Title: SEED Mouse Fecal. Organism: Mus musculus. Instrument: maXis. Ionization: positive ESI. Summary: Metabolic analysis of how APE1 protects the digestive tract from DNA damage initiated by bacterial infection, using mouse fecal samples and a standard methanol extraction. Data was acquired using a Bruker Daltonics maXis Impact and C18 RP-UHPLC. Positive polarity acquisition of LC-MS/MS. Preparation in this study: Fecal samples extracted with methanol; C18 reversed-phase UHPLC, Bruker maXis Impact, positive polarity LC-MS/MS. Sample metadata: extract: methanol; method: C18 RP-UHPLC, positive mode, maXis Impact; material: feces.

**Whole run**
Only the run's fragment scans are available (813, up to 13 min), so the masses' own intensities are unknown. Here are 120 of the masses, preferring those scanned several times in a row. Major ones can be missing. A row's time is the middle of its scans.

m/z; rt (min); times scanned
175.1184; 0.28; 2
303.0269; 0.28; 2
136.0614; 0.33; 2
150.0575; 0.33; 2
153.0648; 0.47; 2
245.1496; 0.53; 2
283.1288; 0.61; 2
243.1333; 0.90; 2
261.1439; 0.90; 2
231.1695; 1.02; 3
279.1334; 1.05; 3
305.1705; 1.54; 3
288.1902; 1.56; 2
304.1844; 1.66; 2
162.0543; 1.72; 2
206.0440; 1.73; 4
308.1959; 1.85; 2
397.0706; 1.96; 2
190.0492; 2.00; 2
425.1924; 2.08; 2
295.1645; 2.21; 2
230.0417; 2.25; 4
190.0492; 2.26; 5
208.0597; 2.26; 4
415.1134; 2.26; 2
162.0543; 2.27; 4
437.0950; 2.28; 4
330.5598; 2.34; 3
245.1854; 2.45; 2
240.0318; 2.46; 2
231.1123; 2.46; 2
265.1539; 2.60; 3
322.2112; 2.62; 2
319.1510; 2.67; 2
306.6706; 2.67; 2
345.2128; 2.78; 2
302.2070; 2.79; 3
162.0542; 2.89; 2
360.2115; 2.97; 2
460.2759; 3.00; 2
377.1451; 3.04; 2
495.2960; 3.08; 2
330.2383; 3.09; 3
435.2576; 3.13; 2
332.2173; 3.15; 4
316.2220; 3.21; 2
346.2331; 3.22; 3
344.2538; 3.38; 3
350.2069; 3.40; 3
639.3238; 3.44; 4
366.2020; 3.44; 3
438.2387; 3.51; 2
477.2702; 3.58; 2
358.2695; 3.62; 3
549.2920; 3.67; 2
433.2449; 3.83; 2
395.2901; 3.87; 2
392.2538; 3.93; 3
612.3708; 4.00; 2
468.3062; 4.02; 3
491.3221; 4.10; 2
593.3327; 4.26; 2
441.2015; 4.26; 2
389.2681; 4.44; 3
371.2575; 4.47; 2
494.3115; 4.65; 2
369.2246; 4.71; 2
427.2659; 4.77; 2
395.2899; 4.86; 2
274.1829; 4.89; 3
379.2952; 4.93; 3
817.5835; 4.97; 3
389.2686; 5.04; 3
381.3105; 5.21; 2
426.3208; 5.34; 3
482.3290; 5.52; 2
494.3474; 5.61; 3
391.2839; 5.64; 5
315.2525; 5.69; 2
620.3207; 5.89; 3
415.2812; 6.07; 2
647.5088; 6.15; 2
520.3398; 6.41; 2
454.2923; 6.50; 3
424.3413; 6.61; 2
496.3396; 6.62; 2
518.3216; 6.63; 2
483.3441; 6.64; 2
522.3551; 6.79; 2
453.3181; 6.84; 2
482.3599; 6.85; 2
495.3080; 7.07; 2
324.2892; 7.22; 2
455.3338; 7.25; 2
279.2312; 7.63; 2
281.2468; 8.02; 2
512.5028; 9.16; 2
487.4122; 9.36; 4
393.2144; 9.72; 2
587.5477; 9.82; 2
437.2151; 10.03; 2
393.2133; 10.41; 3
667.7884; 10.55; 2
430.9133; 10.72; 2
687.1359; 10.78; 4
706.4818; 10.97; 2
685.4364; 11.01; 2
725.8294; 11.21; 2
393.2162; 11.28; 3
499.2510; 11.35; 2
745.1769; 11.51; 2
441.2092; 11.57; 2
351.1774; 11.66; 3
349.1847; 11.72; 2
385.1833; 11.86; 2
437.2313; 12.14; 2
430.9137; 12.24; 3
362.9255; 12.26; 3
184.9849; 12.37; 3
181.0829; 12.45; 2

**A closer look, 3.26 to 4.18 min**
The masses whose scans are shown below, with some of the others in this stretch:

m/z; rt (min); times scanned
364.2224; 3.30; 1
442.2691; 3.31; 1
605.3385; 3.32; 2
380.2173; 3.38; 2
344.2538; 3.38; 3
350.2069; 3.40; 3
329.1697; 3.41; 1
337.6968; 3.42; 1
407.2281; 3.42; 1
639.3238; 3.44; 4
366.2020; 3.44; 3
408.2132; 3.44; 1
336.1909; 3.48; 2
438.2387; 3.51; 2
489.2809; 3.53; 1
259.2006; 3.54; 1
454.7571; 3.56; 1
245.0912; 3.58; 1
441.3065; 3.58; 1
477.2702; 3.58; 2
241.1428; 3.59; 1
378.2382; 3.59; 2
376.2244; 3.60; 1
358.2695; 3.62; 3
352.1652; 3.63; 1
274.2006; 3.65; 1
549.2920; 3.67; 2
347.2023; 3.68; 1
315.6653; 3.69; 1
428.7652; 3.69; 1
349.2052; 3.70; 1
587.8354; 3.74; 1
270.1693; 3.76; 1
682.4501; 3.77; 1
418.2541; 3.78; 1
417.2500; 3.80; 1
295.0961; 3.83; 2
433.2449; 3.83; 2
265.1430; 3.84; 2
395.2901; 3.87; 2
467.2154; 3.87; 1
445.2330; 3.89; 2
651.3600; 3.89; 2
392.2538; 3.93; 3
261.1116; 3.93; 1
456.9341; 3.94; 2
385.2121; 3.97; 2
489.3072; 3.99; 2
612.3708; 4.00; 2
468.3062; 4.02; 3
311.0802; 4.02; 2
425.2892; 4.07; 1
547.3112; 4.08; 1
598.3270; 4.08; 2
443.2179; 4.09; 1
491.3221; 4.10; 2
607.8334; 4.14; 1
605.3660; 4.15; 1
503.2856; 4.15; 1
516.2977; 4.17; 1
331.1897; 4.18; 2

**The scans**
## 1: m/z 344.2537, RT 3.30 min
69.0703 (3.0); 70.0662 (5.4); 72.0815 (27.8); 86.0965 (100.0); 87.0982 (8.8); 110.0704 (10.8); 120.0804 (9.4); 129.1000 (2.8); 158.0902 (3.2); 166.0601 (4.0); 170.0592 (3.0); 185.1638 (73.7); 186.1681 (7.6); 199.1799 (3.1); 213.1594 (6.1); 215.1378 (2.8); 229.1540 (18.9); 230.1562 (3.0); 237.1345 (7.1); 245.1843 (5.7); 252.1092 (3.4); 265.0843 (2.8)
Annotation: Ion C17H34N3O4+, likely [M+H]+ of C17H33N3O4; structure open. Confidence 0.95. Likely class: Polypeptides.
Candidates for C17H33N3O4 [M+H]+, with the chance of each: Val-Ile-Ile, CCC(C)C(NC(=O)C(NC(=O)C(N)C(C)C)C(C)CC)C(=O)O (0.06); Val-Ile-Leu, CCC(C)C(NC(=O)C(N)C(C)C)C(=O)NC(CC(C)C)C(=O)O (0.04); Val-Leu-Ile, CCC(C)C(NC(=O)C(CC(C)C)NC(=O)C(N)C(C)C)C(=O)O (0.03); other (0.87)
Fragment ions: m/z 86.0965 C5H12N+; m/z 110.0704 C5H8N3+; m/z 166.0601 C7H8N3O2+; m/z 185.1638 C10H21N2O+; m/z 213.1594 C11H21N2O2+; m/z 229.1540 C11H21N2O3+; m/z 245.1843 C12H25N2O3+ (loss of C5H9NO)

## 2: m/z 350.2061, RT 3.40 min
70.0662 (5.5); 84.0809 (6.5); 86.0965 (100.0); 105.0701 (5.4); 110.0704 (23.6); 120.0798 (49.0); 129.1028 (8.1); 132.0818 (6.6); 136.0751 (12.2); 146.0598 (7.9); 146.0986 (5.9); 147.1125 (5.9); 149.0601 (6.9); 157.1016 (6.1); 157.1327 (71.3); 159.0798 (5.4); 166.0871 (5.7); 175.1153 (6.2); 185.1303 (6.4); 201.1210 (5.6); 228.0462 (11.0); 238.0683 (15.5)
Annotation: Ion C18H28N3O4+, likely [M+H]+ of C18H27N3O4; structure open. Confidence 0.94. Likely class: Polypeptides.
Candidates for C18H27N3O4 [M+H]+, with the chance of each: Leu-Ala-Phe, CC(C)CC(N)C(=O)NC(C)C(=O)NC(Cc1ccccc1)C(=O)O (0.08); Ala-Ile-Phe, CCC(C)C(NC(=O)C(C)N)C(=O)NC(Cc1ccccc1)C(=O)O (0.04); other (0.88)
Fragment ions: m/z 84.0809 C5H10N+; m/z 86.0965 C5H12N+; m/z 105.0701 C8H9+; m/z 110.0704 C5H8N3+; m/z 136.0751 C8H10NO+; m/z 146.0598 C9H8NO+; m/z 147.1125 C6H15N2O2+; m/z 149.0601 C9H9O2+; m/z 157.1327 C8H17N2O+; m/z 159.0798 C11H11O+

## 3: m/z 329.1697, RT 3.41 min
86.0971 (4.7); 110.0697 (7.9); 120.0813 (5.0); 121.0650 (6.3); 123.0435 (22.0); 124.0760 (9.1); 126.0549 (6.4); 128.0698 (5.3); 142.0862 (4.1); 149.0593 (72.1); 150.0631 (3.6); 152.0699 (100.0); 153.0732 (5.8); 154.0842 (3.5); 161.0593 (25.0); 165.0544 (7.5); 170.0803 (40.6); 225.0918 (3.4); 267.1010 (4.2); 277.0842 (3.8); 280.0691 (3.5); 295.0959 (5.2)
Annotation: Candidate ion formulas, none certain: C15H25N2O6+, score 0.47. By mass alone: 170.0803 C8H12NO3+, 152.0699 C8H10NO2+, 128.0698 C6H10NO2+, 126.0549 C6H8NO2+, 123.0435 C7H7O2+.

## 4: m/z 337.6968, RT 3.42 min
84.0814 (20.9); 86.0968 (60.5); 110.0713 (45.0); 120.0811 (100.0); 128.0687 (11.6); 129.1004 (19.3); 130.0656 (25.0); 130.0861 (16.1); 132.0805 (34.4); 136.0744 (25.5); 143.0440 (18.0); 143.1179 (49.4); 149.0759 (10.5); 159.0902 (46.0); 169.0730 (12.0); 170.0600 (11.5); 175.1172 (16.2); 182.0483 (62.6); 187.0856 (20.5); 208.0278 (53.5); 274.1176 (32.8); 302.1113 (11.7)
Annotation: By mass alone: 132.0805 C9H10N+, 130.0861 C6H12NO2+.

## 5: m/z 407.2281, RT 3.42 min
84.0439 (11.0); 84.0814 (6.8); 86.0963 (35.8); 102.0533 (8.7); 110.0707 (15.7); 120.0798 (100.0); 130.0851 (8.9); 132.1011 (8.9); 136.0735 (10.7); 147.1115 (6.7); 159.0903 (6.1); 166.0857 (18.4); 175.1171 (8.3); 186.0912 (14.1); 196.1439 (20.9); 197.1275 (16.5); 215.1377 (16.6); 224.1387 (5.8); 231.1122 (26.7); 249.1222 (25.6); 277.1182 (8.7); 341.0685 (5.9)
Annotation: [M+H]+ of C20H30N4O5; a weak lead is Gln-Leu-Phe, CC(C)CC(NC(=O)C(N)CCC(N)=O)C(=O)NC(Cc1ccccc1)C(=O)O or something close to it. Confidence 0.52.
Fragment ions: m/z 84.0439 C4H6NO+; m/z 84.0814 C5H10N+; m/z 86.0963 C5H12N+; m/z 110.0707 C5H8N3+; m/z 130.0851 C6H12NO2+; m/z 132.1011 C6H14NO2+; m/z 136.0735 C6H8N4+•; m/z 147.1115 C6H15N2O2+; m/z 159.0903 C10H11N2+; m/z 166.0857 C9H12NO2+; m/z 186.0912 C12H12NO+; m/z 196.1439 C10H18N3O+; m/z 197.1275 C10H17N2O2+; m/z 215.1377 C10H19N2O3+; m/z 224.1387 C11H18N3O2+; m/z 231.1122 C13H15N2O2+; m/z 249.1222 C13H17N2O3+; m/z 277.1182 C14H17N2O4+

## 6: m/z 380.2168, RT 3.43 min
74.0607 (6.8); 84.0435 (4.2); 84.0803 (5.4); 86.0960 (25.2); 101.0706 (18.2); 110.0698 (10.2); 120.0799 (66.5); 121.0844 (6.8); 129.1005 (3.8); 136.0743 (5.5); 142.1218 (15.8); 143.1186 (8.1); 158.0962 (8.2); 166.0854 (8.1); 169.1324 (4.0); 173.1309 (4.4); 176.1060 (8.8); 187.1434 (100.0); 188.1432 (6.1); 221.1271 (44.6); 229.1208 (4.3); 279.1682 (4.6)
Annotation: [M+H]+ of C19H29N3O5; a weak lead is Thr-Leu-Phe, CC(C)CC(NC(=O)C(N)C(C)O)C(=O)NC(Cc1ccccc1)C(=O)O or something close to it. Confidence 0.52. Likely class: Polypeptides.
Candidates for C19H29N3O5 [M+H]+, with the chance of each: Thr-Leu-Phe, CC(C)CC(NC(=O)C(N)C(C)O)C(=O)NC(Cc1ccccc1)C(=O)O (0.09); Thr-Phe-Leu, CC(C)CC(NC(=O)C(Cc1ccccc1)NC(=O)C(N)C(C)O)C(=O)O (0.06); Thr-Phe-Ile, CCC(C)C(NC(=O)C(Cc1ccccc1)NC(=O)C(N)C(C)O)C(=O)O (0.04); Thr-Ile-Phe, CCC(C)C(NC(=O)C(N)C(C)O)C(=O)NC(Cc1ccccc1)C(=O)O (0.04); other (0.77)
Fragment ions: m/z 74.0607 C3H8NO+; m/z 84.0435 C4H6NO+; m/z 84.0803 C5H10N+; m/z 86.0960 C5H12N+; m/z 101.0706 C4H9N2O+; m/z 136.0743 C8H10NO+; m/z 142.1218 C8H16NO+; m/z 158.0962 C11H12N+; m/z 166.0854 C9H12NO2+; m/z 173.1309 C13H17+; m/z 176.1060 C11H14NO+; m/z 187.1434 C9H19N2O2+; m/z 188.1432 C13H18N+; m/z 221.1271 C12H17N2O2+; m/z 229.1208 C15H17O2+; m/z 279.1682 C15H23N2O3+

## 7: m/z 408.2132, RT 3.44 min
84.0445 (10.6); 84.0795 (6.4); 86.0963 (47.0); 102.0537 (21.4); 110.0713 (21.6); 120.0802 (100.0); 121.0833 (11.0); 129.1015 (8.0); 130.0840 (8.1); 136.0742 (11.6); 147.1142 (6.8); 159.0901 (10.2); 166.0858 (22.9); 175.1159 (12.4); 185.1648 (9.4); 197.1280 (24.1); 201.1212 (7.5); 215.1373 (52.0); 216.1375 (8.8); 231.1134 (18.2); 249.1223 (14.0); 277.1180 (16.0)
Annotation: [M+H]+ of C20H29N3O6; a weak lead is Glu-Leu-Phe, CC(C)CC(NC(=O)C(N)CCC(=O)O)C(=O)NC(Cc1ccccc1)C(=O)O or something close to it. Confidence 0.57. Likely class: Polypeptides.
Fragment ions: m/z 84.0445 C4H6NO+; m/z 84.0795 C5H10N+; m/z 86.0963 C5H12N+; m/z 102.0537 C4H8NO2+; m/z 110.0713 C5H8N3+; m/z 129.1015 C6H13N2O+; m/z 136.0742 C8H10NO+; m/z 159.0901 C10H11N2+; m/z 166.0858 C9H12NO2+; m/z 185.1648 C10H21N2O+; m/z 197.1280 C10H17N2O2+; m/z 215.1373 C10H19N2O3+; m/z 216.1375 C14H18NO+; m/z 249.1223 C13H17N2O3+; m/z 277.1180 C14H17N2O4+

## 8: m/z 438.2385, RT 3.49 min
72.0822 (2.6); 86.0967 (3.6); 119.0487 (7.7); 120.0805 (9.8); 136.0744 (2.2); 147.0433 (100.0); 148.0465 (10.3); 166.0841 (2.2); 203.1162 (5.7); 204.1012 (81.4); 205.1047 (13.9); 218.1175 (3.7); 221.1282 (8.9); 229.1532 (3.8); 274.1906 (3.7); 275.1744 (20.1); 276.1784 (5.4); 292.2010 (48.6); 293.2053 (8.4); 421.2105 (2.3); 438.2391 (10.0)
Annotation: C25H31N3O4, seen as [M+H]+. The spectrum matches Dicoumaroyl Spermidine, O=C(C=Cc1ccc(O)cc1)NCCCCNCCCNC(=O)C=Cc1ccc(O)cc1 (MSI level 2). No standard was run, so an isomer is possible.
Fragment ions: m/z 119.0487 C8H7O+ (*C=Cc1ccc(O)cc1); m/z 147.0433 C9H7O2+ coumaroyl acylium; m/z 203.1162 C12H15N2O+; m/z 204.1012 C12H14NO2+ (*CCCNC(=O)C=Cc1ccc(O)cc1); m/z 221.1282 C12H17N2O2+ (*NCCCNC(=O)C=Cc1ccc(O)cc1); m/z 274.1906 C16H24N3O+; m/z 275.1744 C16H23N2O2+; m/z 292.2010 C16H26N3O2+; m/z 421.2105 C25H29N2O4+ (loss of NH3); m/z 438.2391 precursor

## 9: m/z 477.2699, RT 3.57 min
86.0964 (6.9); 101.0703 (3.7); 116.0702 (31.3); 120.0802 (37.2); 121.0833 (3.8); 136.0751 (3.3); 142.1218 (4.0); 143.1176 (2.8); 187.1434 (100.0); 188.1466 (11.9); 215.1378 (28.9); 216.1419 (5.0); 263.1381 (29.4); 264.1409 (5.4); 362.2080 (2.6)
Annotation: Ion C24H37N4O6+, likely [M+H]+ of C24H36N4O6; structure open. Confidence 0.99. Likely class: Polypeptides.
Candidates for C24H36N4O6 [M+H]+, with the chance of each: CCC(C)C(NC(=O)C(N)C(C)O)C(=O)NC(Cc1ccccc1)C(=O)N1CCCC1C(=O)O (in silico) (0.13); CC(C)CC(NC(=O)C(N)C(C)O)C(=O)NC(Cc1ccccc1)C(=O)N1CCCC1C(=O)O (in silico) (0.08); other (0.79)
Fragment ions: m/z 86.0964 C5H12N+; m/z 116.0702 C5H10NO2+; m/z 187.1434 C9H19N2O2+; m/z 215.1378 C10H19N2O3+; m/z 263.1381 C14H19N2O3+

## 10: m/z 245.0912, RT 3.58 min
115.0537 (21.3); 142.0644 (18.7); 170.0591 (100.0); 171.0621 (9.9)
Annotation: Ion C13H13N2O3+, likely [M+H]+ of C13H12N2O3; structure open. Confidence 1.00.
Fragment ions: m/z 115.0537 C9H7+; m/z 142.0644 C10H8N+; m/z 170.0591 C11H8NO+ (loss of C2H5NO2)

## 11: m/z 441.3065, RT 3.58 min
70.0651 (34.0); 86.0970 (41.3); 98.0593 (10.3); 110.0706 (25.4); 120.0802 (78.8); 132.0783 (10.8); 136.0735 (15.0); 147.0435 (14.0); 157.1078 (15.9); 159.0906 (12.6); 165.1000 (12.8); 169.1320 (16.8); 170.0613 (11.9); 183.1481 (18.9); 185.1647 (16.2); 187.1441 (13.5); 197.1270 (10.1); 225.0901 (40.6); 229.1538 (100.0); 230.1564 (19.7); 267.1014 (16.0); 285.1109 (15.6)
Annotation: Ion C22H41N4O5+, likely [M+H]+ of C22H40N4O5; structure open. Confidence 0.92.
Fragment ions: m/z 70.0651 C4H8N+; m/z 86.0970 C5H12N+; m/z 98.0593 C5H8NO+; m/z 110.0706 C5H8N3+; m/z 147.0435 C9H7O2+; m/z 157.1078 C6H13N4O+; m/z 159.0906 C10H11N2+; m/z 169.1320 C9H17N2O+; m/z 183.1481 C10H19N2O+; m/z 185.1647 C10H21N2O+; m/z 187.1441 C9H19N2O2+; m/z 197.1270 C10H17N2O2+; m/z 225.0901 C15H13O2+; m/z 229.1538 C11H21N2O3+

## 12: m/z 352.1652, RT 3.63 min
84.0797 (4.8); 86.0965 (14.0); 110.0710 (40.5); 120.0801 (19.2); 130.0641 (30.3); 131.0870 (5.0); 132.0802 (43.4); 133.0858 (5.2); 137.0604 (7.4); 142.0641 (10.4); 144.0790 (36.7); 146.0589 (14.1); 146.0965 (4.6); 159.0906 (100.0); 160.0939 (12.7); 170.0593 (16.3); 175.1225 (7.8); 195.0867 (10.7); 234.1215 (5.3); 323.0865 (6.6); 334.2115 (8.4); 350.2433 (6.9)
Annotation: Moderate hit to Trp-Phe, NC(Cc1c[nH]c2ccccc12)C(=O)NC(Cc1ccccc1)C(=O)O; C20H21N3O3 as [M+H]+. The formula is firmer than the structure.
Fragment ions: m/z 110.0710 C5H8N3+; m/z 130.0641 C9H8N+; m/z 132.0802 C9H10N+; m/z 142.0641 C10H8N+; m/z 146.0589 C9H8NO+; m/z 159.0906 C10H11N2+; m/z 170.0593 C11H8NO+

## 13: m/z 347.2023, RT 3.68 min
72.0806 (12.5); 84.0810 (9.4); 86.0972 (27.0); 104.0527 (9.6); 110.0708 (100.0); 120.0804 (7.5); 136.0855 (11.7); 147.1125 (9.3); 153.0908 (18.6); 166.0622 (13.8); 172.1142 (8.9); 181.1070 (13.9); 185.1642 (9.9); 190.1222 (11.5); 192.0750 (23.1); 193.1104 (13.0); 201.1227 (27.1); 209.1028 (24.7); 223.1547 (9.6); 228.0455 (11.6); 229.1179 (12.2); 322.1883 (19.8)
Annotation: By mass alone: 153.0908 C9H13O2+, 147.1125 C6H15N2O2+, 110.0708 C5H8N3+, 84.0810 C5H10N+, 72.0806 C4H10N+.

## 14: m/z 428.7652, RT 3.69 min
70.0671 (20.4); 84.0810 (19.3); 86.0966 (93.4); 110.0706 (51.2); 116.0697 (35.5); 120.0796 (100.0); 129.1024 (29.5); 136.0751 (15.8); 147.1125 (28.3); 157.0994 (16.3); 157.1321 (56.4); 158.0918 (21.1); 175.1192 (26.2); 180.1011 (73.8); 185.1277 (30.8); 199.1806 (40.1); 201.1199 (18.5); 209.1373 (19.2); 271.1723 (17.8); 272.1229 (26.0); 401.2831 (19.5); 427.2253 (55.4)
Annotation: By mass alone: 158.0918 C6H12N3O2+, 147.1125 C6H15N2O2+, 136.0751 C8H10NO+, 116.0697 C5H10NO2+, 110.0706 C5H8N3+, 86.0966 C5H12N+, 84.0810 C5H10N+.

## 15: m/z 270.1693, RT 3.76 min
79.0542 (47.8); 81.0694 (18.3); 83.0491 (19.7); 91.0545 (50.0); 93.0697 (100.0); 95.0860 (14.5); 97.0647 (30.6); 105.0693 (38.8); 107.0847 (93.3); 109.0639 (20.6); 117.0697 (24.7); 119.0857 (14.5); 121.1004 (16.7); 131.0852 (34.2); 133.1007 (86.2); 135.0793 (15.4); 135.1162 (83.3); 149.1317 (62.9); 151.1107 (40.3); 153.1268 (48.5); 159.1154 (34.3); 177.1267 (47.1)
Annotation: Ion C14H24NO4+, likely [M+H]+ of C14H23NO4; structure open. Confidence 0.96. Likely class: Carboxylic acids and derivatives.
Candidates for C14H23NO4 [M+H]+, with the chance of each: CCCCCC1C(=O)CCC1CC(=O)NCC(=O)O (in silico) (0.12); other (0.88)
Fragment ions: m/z 79.0542 C6H7+; m/z 81.0694 C6H9+; m/z 83.0491 C5H7O+; m/z 91.0545 C7H7+; m/z 93.0697 C7H9+; m/z 95.0860 C7H11+; m/z 97.0647 C6H9O+; m/z 105.0693 C8H9+; m/z 107.0847 C8H11+; m/z 109.0639 C7H9O+; m/z 117.0697 C9H9+; m/z 119.0857 C9H11+; m/z 121.1004 C9H13+; m/z 131.0852 C10H11+; m/z 133.1007 C10H13+; m/z 135.0793 C9H11O+; m/z 135.1162 C10H15+; m/z 149.1317 C11H17+; m/z 151.1107 C10H15O+; m/z 153.1268 C10H17O+; m/z 159.1154 C12H15+; m/z 177.1267 C12H17O+ (loss of C2H7NO3)

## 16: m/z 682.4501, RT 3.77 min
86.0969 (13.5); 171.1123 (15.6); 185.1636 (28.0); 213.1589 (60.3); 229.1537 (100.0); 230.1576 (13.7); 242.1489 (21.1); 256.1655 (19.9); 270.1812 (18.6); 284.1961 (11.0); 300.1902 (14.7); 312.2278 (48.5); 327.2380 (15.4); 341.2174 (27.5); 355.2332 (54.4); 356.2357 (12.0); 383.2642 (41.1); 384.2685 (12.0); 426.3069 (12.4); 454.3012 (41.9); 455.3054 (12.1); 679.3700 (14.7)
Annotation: Ion C33H60N7O8+, likely [M+H]+ of C33H59N7O8; structure open. Confidence 0.93.
Fragment ions: m/z 86.0969 C5H12N+; m/z 171.1123 C8H15N2O2+; m/z 185.1636 C10H21N2O+; m/z 213.1589 C11H21N2O2+; m/z 229.1537 C11H21N2O3+; m/z 242.1489 C11H20N3O3+; m/z 284.1961 C14H26N3O3+; m/z 300.1902 C14H26N3O4+; m/z 312.2278 C16H30N3O3+; m/z 327.2380 C16H31N4O3+; m/z 341.2174 C16H29N4O4+; m/z 355.2332 C17H31N4O4+; m/z 383.2642 C19H35N4O4+; m/z 426.3069 C21H40N5O4+; m/z 454.3012 C22H40N5O5+

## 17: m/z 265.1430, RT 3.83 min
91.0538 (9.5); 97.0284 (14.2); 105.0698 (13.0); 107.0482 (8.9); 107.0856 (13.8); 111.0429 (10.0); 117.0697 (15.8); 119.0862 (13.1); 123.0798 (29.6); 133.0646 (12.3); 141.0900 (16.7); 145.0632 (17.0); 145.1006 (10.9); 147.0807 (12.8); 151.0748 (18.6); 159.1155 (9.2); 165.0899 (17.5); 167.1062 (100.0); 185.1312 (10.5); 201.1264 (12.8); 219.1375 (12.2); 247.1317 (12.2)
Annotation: Composition C15H21O4+; not identified further. Confidence 1.00.
Fragment ions: m/z 91.0538 C7H7+; m/z 97.0284 C5H5O2+; m/z 105.0698 C8H9+; m/z 107.0482 C7H7O+; m/z 107.0856 C8H11+; m/z 111.0429 C6H7O2+; m/z 117.0697 C9H9+; m/z 123.0798 C8H11O+; m/z 133.0646 C9H9O+; m/z 141.0900 C8H13O2+; m/z 145.1006 C11H13+; m/z 147.0807 C10H11O+; m/z 151.0748 C9H11O2+; m/z 159.1155 C12H15+; m/z 165.0899 C10H13O2+; m/z 167.1062 C10H15O2+ (loss of C5H6O2); m/z 185.1312 C14H17+ (loss of CH4O4); m/z 201.1264 C14H17O+ (loss of CH2O2 + H2O); m/z 219.1375 C14H19O2+ (loss of CH2O2); m/z 247.1317 C15H19O3+ (loss of H2O)

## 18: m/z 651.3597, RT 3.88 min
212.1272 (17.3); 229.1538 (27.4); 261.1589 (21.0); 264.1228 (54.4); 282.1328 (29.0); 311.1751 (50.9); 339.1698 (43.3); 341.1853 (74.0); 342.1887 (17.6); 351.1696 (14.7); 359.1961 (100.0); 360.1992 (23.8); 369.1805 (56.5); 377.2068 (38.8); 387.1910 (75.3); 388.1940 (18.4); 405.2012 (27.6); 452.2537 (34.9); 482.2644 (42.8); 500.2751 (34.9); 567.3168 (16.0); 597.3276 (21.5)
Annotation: Ion C32H51N4O10+, likely [M+H]+ of C32H50N4O10; structure open. Confidence 0.94.
Candidates for C32H50N4O10 [M+H]+, with the chance of each: CC(C)CC(NC(=O)C(Cc1ccccc1)NCC(=O)C(O)C(O)C(O)CO)C(=O)NC(CC(C)C)C(=O)N1CCCC1C(=O)O (in silico) (0.18); other (0.82)
Fragment ions: m/z 212.1272 C11H18NO3+; m/z 229.1538 C11H21N2O3+; m/z 261.1589 C15H21N2O2+; m/z 264.1228 C14H18NO4+; m/z 282.1328 C14H20NO5+; m/z 311.1751 C19H23N2O2+; m/z 339.1698 C20H23N2O3+; m/z 341.1853 C20H25N2O3+; m/z 351.1696 C21H23N2O3+; m/z 359.1961 C20H27N2O4+; m/z 369.1805 C21H25N2O4+; m/z 377.2068 C20H29N2O5+; m/z 387.1910 C21H27N2O5+; m/z 405.2012 C21H29N2O6+; m/z 452.2537 C28H36O5+•; m/z 482.2644 C29H38O6+•; m/z 567.3168 C31H43N4O6+; m/z 597.3276 C32H45N4O7+ (loss of 3 H2O)

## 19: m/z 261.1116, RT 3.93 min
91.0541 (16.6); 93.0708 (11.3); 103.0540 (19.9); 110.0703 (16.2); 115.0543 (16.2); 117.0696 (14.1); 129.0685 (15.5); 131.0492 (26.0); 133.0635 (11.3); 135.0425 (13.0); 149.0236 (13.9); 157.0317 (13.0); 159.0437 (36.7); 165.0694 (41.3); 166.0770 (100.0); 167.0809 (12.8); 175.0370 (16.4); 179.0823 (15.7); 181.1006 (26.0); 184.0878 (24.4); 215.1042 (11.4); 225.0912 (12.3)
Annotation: Composition C15H17O4+; not identified further. Confidence 0.98.
Fragment ions: m/z 91.0541 C7H7+; m/z 103.0540 C8H7+; m/z 115.0543 C9H7+; m/z 117.0696 C9H9+; m/z 129.0685 C10H9+; m/z 131.0492 C9H7O+; m/z 133.0635 C9H9O+; m/z 149.0236 C8H5O3+; m/z 159.0437 C10H7O2+; m/z 165.0694 C13H9+; m/z 166.0770 C13H10+•; m/z 181.1006 C14H13+ (loss of CH4O4); m/z 184.0878 C13H12O+•

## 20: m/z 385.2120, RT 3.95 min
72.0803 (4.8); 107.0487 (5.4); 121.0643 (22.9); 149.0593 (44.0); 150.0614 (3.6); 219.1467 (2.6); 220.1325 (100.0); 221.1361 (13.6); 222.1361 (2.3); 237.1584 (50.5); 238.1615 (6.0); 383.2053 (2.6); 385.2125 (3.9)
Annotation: Composition C22H29N2O4+; not identified further. Confidence 0.99.
Fragment ions: m/z 72.0803 C4H10N+; m/z 107.0487 C7H7O+; m/z 121.0643 C8H9O+; m/z 149.0593 C9H9O2+; m/z 220.1325 C13H18NO2+; m/z 237.1584 C13H21N2O2+

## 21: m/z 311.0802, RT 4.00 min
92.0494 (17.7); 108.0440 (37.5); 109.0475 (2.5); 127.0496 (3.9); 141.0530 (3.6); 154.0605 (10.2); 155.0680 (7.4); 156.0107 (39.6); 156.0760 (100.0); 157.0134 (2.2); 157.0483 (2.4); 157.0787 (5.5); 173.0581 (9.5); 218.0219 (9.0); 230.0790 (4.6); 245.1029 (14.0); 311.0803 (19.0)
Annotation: Composition C12H15N4O4S+; not identified further. Confidence 1.00.
Fragment ions: m/z 92.0494 C6H6N+; m/z 108.0440 C6H6NO+; m/z 154.0605 C6H8N3O2+; m/z 156.0107 C6H6NO2S+; m/z 156.0760 C6H10N3O2+; m/z 218.0219 C6H8N3O4S+ (loss of C6H7N); m/z 245.1029 C12H13N4O2+ (loss of H2O2S); m/z 311.0803 precursor

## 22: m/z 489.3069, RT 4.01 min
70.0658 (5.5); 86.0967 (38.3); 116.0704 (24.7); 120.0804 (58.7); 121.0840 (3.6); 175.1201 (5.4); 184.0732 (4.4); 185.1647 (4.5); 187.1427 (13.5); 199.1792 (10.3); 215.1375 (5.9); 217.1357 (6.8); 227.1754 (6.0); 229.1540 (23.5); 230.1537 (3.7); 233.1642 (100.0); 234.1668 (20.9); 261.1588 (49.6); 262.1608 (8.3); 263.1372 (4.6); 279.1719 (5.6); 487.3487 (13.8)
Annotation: Ion C26H41N4O5+, likely [M+H]+ of C26H40N4O5; structure open. Confidence 0.97.
Fragment ions: m/z 70.0658 C4H8N+; m/z 86.0967 C5H12N+; m/z 116.0704 C5H10NO2+; m/z 185.1647 C10H21N2O+; m/z 187.1427 C9H19N2O2+; m/z 199.1792 C11H23N2O+; m/z 215.1375 C10H19N2O3+; m/z 227.1754 C12H23N2O2+; m/z 229.1540 C11H21N2O3+; m/z 233.1642 C14H21N2O+; m/z 261.1588 C15H21N2O2+; m/z 263.1372 C14H19N2O3+

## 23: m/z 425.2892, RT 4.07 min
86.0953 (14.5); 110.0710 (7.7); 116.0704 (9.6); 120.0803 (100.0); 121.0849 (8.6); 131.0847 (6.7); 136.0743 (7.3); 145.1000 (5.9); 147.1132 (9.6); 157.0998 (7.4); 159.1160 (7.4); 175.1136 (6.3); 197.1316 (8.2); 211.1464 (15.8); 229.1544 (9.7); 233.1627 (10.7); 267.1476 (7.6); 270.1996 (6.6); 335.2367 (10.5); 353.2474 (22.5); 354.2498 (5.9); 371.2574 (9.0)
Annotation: By mass alone: 159.1160 C12H15+, 145.1000 C11H13+, 131.0847 C10H11+, 116.0704 C5H10NO2+, 110.0710 C5H8N3+.

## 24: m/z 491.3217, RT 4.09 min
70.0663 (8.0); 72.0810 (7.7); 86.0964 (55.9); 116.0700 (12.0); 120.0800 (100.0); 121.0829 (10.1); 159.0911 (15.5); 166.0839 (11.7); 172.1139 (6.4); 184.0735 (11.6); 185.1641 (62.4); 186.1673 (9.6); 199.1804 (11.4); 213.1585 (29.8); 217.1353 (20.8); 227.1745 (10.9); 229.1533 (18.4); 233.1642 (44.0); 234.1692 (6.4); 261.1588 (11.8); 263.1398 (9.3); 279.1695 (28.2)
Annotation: Ion C26H43N4O5+, likely [M+H]+ of C26H42N4O5; structure open. Confidence 0.96.
Fragment ions: m/z 72.0810 C4H10N+; m/z 86.0964 C5H12N+; m/z 116.0700 C5H10NO2+; m/z 159.0911 C10H11N2+; m/z 185.1641 C10H21N2O+; m/z 199.1804 C11H23N2O+; m/z 213.1585 C11H21N2O2+; m/z 227.1745 C12H23N2O2+; m/z 229.1533 C11H21N2O3+; m/z 233.1642 C14H21N2O+; m/z 261.1588 C15H21N2O2+; m/z 279.1695 C15H23N2O3+

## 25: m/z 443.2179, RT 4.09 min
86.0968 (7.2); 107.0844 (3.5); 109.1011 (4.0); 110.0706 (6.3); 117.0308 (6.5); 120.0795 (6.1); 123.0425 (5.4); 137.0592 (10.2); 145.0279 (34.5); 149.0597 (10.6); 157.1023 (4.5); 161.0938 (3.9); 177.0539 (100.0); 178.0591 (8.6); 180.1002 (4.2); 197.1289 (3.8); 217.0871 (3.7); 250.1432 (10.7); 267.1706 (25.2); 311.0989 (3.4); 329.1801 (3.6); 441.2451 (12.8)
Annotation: Composition C24H31N2O6+; not identified further. Confidence 0.95. Likely class: Cinnamic acids and derivatives.
Fragment ions: m/z 86.0968 C5H12N+; m/z 109.1011 C8H13+; m/z 137.0592 C8H9O2+; m/z 145.0279 C9H5O2+; m/z 149.0597 C9H9O2+; m/z 177.0539 C10H9O3+; m/z 250.1432 C14H20NO3+

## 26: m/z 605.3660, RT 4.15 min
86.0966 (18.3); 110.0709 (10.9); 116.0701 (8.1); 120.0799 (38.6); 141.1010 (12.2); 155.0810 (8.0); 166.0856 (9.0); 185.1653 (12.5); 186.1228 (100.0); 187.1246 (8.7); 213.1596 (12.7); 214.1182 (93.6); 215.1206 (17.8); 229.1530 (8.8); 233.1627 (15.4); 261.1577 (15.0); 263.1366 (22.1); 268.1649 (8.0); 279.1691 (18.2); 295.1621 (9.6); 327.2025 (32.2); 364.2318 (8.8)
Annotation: Ion C30H49N6O7+, likely [M+H]+ of C30H48N6O7; structure open. Confidence 0.91.
Fragment ions: m/z 86.0966 C5H12N+; m/z 110.0709 C5H8N3+; m/z 116.0701 C5H10NO2+; m/z 141.1010 C7H13N2O+; m/z 155.0810 C7H11N2O2+; m/z 166.0856 C9H12NO2+; m/z 186.1228 C8H16N3O2+; m/z 213.1596 C11H21N2O2+; m/z 214.1182 C9H16N3O3+; m/z 229.1530 C11H21N2O3+; m/z 233.1627 C12H19N5+•; m/z 261.1577 C13H19N5O+•; m/z 263.1366 C12H17N5O2+•; m/z 268.1649 C13H22N3O3+; m/z 279.1691 C15H23N2O3+

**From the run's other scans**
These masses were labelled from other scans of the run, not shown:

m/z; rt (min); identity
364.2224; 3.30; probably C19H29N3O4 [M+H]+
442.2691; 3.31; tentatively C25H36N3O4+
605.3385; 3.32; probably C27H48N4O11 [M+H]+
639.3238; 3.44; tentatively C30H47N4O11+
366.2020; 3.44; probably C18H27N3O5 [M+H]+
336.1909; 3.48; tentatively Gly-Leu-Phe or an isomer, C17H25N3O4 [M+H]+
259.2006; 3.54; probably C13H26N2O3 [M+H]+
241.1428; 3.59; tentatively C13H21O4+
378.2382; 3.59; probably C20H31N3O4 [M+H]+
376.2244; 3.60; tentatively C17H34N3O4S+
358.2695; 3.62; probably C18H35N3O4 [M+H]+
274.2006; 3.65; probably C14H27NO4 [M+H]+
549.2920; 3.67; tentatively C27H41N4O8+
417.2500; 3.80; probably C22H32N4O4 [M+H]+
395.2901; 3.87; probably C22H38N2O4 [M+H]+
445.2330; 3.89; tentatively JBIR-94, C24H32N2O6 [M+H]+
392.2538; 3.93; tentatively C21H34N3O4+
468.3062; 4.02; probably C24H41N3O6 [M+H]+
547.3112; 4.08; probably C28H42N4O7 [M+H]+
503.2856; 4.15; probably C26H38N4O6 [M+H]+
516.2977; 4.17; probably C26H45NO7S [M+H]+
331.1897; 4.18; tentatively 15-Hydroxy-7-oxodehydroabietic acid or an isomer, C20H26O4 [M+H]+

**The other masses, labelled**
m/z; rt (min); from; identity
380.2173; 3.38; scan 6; tentatively Thr-Leu-Phe or an isomer, C19H29N3O5 [M+H]+
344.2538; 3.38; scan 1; probably C17H33N3O4 [M+H]+
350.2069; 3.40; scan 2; probably C18H27N3O4 [M+H]+
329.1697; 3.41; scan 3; unassigned
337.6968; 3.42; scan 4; unassigned
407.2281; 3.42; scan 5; tentatively Gln-Leu-Phe or an isomer, C20H30N4O5 [M+H]+
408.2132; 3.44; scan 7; tentatively Glu-Leu-Phe or an isomer, C20H29N3O6 [M+H]+
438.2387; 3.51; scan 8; putatively Dicoumaroyl Spermidine, C25H31N3O4 [M+H]+
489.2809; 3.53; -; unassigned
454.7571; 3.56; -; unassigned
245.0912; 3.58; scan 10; probably C13H12N2O3 [M+H]+
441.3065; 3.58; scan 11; probably C22H40N4O5 [M+H]+
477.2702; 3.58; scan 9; probably C24H36N4O6 [M+H]+
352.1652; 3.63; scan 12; tentatively Trp-Phe or an isomer, C20H21N3O3 [M+H]+
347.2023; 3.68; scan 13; unassigned
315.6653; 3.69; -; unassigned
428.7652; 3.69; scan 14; unassigned
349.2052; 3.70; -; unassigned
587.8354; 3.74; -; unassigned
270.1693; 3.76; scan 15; probably C14H23NO4 [M+H]+
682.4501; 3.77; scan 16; probably C33H59N7O8 [M+H]+
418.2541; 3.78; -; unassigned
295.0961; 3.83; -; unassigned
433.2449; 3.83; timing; probably [M+K]+ of the molecule that gives 395.2901 (C22H38N2O4)
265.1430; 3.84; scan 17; C15H21O4+
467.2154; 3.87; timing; probably [M+Na]+ of the molecule that gives 445.2330 (tentatively JBIR-94)
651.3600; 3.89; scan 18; probably C32H50N4O10 [M+H]+
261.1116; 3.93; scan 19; C15H17O4+
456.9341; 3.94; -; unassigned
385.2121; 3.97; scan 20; C22H29N2O4+
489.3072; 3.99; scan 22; probably C26H40N4O5 [M+H]+
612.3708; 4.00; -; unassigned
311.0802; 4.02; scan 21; C12H15N4O4S+
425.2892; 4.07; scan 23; unassigned
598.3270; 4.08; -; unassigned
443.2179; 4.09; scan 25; C24H31N2O6+
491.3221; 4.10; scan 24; probably C26H42N4O5 [M+H]+
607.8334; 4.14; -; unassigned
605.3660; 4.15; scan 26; probably C30H48N6O7 [M+H]+

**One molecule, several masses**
- At 3.87 min, 2 masses probably come from one molecule, C22H38N2O4: 395.2901 [M+H]+ and 433.2449 [M+K]+.
- At 3.89 min, 2 masses probably come from one molecule, tentatively JBIR-94 (C24H32N2O6): 445.2330 [M+H]+ and 467.2154 [M+Na]+.